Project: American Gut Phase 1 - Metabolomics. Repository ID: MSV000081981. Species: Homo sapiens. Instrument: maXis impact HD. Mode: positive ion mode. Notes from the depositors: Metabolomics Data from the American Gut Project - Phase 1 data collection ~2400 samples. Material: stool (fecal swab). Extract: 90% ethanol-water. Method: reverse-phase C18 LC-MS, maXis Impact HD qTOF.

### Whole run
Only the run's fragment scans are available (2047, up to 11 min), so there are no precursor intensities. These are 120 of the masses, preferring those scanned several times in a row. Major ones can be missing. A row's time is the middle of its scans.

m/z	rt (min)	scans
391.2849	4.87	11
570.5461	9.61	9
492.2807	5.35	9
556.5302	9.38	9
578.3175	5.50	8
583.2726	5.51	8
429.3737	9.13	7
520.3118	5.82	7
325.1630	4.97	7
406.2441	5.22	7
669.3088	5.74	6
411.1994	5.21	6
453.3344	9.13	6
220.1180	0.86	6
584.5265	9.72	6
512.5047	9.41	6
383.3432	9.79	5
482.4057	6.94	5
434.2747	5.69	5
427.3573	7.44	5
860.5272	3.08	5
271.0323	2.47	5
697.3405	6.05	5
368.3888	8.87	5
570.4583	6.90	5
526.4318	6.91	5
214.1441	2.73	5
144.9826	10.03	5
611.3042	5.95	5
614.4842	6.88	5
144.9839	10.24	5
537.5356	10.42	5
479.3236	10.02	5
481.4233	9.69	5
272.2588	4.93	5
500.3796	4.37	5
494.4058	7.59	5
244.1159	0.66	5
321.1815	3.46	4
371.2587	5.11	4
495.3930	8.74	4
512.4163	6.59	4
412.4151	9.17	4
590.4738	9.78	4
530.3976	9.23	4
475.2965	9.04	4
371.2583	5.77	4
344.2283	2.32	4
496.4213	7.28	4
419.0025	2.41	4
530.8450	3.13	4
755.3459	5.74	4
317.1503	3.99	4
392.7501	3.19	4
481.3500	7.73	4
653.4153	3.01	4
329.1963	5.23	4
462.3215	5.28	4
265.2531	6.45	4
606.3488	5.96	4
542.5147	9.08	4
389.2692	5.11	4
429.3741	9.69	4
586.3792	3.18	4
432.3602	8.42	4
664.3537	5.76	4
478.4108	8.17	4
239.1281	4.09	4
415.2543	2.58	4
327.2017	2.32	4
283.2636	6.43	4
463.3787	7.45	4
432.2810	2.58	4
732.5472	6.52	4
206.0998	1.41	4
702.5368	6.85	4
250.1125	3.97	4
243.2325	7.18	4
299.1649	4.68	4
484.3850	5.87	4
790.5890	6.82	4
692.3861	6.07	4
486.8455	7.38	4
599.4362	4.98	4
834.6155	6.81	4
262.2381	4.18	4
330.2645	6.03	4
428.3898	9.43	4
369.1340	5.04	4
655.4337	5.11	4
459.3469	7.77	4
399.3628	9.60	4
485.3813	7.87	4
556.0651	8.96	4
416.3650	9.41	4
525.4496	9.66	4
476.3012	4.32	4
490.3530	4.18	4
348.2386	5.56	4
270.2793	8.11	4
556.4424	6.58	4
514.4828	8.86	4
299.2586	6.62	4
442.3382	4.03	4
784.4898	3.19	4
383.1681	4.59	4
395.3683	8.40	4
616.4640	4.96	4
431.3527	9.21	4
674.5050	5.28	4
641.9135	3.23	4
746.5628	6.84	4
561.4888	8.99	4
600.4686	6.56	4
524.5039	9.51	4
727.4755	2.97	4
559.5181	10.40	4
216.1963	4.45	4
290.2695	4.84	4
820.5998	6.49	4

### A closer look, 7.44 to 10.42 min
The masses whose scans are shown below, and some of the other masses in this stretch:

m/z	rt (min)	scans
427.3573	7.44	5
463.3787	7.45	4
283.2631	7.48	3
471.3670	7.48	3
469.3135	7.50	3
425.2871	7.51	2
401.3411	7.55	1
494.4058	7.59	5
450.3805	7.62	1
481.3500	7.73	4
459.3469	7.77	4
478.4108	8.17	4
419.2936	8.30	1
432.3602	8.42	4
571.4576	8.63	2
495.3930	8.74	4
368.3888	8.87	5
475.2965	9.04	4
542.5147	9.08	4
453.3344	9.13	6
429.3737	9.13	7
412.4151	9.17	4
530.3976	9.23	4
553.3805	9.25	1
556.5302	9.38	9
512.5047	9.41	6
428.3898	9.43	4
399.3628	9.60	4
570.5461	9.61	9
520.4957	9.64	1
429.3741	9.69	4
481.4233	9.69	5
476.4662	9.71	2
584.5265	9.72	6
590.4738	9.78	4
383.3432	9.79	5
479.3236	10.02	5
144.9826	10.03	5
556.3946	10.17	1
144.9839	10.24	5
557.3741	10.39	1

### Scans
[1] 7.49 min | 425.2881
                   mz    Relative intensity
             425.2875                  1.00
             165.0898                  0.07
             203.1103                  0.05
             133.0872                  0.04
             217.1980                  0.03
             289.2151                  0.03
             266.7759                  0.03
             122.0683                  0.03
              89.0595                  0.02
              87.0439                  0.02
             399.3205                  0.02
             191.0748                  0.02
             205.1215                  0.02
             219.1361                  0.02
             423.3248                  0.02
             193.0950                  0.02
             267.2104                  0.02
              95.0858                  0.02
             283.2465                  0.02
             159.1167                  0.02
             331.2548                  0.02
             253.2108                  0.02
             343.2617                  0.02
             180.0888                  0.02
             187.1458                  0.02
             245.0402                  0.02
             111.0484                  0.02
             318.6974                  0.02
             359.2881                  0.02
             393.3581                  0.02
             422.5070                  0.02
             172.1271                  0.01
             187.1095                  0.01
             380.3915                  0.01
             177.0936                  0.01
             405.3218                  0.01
Ion formula probably C22H42NaO6+. A better scan would help confirm this.

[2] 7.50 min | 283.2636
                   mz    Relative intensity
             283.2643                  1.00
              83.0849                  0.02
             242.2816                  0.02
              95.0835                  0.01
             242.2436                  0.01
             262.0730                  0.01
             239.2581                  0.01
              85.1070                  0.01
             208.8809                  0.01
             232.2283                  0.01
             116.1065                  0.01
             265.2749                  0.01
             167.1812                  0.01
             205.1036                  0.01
Ion formula probably C18H35O2+. May be an in-source fragment.

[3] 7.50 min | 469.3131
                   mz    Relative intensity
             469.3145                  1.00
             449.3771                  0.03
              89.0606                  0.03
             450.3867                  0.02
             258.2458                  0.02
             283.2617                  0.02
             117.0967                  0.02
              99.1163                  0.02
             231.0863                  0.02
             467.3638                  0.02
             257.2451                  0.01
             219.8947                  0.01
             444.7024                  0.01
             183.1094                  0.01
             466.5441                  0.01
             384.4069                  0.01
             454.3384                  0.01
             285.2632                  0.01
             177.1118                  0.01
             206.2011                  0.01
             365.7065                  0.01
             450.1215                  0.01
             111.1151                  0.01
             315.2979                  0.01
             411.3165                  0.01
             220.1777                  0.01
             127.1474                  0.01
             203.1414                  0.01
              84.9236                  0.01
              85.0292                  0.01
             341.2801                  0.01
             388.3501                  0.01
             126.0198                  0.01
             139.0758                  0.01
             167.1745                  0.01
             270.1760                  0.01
Ion formula probably C24H46NaO7+. Another ion of the same compound would help confirm this.

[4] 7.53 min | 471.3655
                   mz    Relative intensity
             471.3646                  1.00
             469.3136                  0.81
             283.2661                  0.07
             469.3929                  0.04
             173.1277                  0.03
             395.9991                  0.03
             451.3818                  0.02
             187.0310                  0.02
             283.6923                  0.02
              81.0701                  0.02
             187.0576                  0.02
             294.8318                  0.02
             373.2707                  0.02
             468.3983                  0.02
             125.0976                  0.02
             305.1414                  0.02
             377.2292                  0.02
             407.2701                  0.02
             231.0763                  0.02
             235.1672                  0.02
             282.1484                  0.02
Ion formula probably C27H51O6+. A better scan would help confirm this.

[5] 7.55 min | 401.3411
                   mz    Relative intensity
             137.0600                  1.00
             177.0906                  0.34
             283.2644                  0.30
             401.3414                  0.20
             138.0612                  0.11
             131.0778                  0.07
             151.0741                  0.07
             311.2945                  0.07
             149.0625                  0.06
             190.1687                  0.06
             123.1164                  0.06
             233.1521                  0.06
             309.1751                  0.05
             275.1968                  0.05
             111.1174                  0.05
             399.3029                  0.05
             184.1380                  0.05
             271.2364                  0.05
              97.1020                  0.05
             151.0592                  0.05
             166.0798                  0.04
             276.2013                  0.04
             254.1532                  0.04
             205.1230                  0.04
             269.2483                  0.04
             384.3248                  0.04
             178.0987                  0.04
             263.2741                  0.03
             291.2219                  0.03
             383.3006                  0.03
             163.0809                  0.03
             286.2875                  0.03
C27H45O2+; most likely C27H44O2 as [M+H]+. No structure assigned. A better scan would help confirm this. (p = 0.78).
Candidates for C27H44O2 [M+H]+, with the chance of each:
  CC(=CCCC(C)CCCC1(C)CCc2cc(O)cc(C)c2O1)CCCC(C)C (19%)
  CC(=CCCC1(C)CCc2cc(O)cc(C)c2O1)CCCC(C)CCCC(C)C (13%)
  CC(C)=CCCC(C)CCCC(C)CCCC1(C)CCc2cc(O)cc(C)c2O1 (9%)
  Cc1cc(O)cc2c1OC(C)(C=CCC(C)CCCC(C)CCCC(C)C)CC2 (6%)
  not listed (53%)
Peak assignments:
  97.1020 C7H13+
  111.1174 C8H15+
  123.1164 C9H15+
  137.0600 C8H9O2+
  151.0741 C9H11O2+
  177.0906 C11H13O2+
  233.1521 C15H21O2+
  311.2945 C20H39O2+ (loss of C7H6)
  401.3414 precursor

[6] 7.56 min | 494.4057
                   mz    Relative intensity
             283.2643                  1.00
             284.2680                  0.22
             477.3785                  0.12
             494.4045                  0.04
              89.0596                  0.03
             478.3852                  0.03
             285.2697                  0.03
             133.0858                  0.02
Ion formula C26H56NO7+; adduct and structure open. Some main peaks are unassigned, so the spectrum may be mixed.

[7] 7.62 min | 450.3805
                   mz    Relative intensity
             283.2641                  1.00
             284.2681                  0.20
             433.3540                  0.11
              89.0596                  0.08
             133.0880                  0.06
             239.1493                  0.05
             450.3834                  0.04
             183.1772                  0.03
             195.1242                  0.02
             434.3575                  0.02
Ion formula C24H52NO6+; adduct and structure open. Some main peaks are unassigned, so the spectrum may be mixed.

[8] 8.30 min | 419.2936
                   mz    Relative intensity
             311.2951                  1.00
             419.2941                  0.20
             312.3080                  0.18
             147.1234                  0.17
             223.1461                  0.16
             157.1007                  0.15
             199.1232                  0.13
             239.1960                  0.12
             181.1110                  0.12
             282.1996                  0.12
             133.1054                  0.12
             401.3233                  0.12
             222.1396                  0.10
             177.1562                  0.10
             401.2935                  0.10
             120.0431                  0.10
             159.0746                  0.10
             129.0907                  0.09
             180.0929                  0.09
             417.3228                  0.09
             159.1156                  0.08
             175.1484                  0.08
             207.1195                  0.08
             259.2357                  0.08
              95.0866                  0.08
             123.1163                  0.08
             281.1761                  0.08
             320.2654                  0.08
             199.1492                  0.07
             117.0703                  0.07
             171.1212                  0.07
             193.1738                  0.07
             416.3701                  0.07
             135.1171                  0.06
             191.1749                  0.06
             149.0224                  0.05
Small ions: 157.1007 C12H13+, 147.1234 C5H15N4O+, 135.1171 C10H15+, 123.1163 C9H15+, 117.0703 C9H9+.

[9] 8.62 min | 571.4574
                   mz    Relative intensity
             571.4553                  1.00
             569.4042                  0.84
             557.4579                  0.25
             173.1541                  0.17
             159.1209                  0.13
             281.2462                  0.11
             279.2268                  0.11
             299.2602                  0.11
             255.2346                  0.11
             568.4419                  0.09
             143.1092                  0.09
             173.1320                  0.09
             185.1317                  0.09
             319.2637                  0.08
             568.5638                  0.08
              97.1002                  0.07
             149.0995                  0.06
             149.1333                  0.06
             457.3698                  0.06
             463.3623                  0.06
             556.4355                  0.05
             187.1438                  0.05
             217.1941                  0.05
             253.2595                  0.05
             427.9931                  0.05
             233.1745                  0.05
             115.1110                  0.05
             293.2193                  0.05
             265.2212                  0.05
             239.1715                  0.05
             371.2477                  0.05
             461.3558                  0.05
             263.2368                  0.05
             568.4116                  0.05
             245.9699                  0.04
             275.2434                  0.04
Small ions: 173.1541 C10H21O2+, 173.1320 C13H17+, 97.1002 C7H13+.

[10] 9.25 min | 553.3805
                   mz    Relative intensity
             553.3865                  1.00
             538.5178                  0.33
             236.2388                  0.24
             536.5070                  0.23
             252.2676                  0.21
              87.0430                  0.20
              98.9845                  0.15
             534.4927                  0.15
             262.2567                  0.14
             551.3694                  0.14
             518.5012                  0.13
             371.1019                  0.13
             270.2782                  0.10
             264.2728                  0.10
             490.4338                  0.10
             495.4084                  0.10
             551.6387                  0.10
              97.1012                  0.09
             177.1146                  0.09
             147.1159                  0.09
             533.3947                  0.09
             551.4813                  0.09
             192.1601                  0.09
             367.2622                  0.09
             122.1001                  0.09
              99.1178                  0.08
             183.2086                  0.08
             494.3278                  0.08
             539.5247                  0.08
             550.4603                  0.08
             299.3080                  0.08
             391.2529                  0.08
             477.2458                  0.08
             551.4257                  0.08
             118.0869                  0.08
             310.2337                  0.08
Small ions: 147.1159 C11H15+, 118.0869 C5H12NO2+, 97.1012 C7H13+, 87.0430 C4H7O2+.

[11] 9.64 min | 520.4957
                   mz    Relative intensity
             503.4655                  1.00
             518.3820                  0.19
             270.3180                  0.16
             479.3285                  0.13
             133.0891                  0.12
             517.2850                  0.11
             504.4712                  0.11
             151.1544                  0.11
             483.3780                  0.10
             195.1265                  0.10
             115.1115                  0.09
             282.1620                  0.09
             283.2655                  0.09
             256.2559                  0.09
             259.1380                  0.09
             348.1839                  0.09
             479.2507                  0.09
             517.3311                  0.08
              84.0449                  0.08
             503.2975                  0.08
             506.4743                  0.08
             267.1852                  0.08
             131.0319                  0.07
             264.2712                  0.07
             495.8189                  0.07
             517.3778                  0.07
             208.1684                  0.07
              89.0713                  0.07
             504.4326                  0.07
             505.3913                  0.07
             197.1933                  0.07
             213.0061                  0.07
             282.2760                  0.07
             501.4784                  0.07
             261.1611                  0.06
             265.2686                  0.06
Small ions: 89.0713 C3H9N2O+, 84.0449 C4H6NO+. Candidate ion formulas, none certain: C31H62N5O+, score 0.09.

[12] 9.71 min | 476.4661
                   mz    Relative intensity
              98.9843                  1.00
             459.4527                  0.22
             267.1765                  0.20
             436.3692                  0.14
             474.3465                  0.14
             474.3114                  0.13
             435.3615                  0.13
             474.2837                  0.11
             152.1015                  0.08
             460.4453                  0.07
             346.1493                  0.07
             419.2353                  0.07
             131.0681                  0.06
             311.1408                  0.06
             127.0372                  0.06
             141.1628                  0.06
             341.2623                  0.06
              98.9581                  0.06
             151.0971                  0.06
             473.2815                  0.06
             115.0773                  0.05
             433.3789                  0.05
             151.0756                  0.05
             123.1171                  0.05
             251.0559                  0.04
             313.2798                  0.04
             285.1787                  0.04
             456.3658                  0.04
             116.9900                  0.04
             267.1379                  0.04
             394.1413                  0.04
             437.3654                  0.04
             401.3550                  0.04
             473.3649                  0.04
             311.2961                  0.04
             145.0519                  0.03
Ion formula probably C28H62NO4+. A better scan would help confirm this. Some main peaks are unassigned, so the spectrum may be mixed.

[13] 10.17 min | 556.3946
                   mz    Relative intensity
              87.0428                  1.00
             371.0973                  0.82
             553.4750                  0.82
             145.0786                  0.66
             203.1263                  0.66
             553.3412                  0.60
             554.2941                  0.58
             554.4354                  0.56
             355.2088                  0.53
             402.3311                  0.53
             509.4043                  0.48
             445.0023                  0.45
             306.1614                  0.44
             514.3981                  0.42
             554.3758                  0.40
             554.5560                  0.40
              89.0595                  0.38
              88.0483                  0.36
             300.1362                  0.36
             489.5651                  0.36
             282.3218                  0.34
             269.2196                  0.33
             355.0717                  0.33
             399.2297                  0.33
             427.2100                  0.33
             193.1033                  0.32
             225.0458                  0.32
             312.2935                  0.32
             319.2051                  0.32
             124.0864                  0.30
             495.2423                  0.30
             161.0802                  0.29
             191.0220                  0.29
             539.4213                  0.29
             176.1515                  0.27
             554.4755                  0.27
Small ions: 124.0864 C6H10N3+, 89.0595 C4H9O2+.

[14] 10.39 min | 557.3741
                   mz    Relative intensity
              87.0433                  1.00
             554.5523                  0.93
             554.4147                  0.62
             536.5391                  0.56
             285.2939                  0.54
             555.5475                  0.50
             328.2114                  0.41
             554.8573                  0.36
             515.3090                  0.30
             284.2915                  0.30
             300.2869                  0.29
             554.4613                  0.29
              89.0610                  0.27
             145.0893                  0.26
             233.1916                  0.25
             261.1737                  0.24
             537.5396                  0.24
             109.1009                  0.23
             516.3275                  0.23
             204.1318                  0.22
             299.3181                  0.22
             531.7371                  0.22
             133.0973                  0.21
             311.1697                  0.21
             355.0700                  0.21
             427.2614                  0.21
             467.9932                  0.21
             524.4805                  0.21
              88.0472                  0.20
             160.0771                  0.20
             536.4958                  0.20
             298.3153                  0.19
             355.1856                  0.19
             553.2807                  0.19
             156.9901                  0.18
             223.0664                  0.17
Small ions: 109.1009 C8H13+, 87.0433 C4H7O2+.

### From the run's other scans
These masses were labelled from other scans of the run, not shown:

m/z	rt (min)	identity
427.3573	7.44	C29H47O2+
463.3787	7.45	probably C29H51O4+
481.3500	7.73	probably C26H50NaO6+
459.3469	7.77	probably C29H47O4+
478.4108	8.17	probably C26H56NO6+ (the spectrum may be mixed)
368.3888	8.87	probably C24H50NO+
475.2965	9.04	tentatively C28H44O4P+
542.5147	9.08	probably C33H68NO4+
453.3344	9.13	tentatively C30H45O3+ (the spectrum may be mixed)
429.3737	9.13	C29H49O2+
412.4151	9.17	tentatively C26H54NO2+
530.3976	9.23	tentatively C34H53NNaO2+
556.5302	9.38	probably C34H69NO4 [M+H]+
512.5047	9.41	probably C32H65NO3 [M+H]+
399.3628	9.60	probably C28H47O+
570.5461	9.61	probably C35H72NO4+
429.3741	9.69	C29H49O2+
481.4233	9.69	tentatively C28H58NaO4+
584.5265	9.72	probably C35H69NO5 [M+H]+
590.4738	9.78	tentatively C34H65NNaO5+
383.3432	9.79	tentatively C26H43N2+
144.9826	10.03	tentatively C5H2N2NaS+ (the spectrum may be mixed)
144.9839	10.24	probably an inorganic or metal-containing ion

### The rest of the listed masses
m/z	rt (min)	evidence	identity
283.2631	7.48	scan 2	tentatively C18H35O2+
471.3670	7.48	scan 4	tentatively C27H51O6+
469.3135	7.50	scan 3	tentatively C24H46NaO7+
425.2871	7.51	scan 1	tentatively C22H42NaO6+
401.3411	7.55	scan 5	probably C27H44O2 [M+H]+
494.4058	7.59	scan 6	probably C26H56NO7+ (the spectrum may be mixed)
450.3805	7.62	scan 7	probably C24H52NO6+ (the spectrum may be mixed)
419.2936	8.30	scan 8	unknown
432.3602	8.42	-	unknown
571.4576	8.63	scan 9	unknown
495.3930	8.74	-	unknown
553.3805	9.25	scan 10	unknown
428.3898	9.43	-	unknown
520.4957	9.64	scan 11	unknown
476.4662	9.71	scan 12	tentatively C28H62NO4+ (the spectrum may be mixed)
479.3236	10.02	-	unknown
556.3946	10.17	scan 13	unknown
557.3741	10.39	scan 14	unknown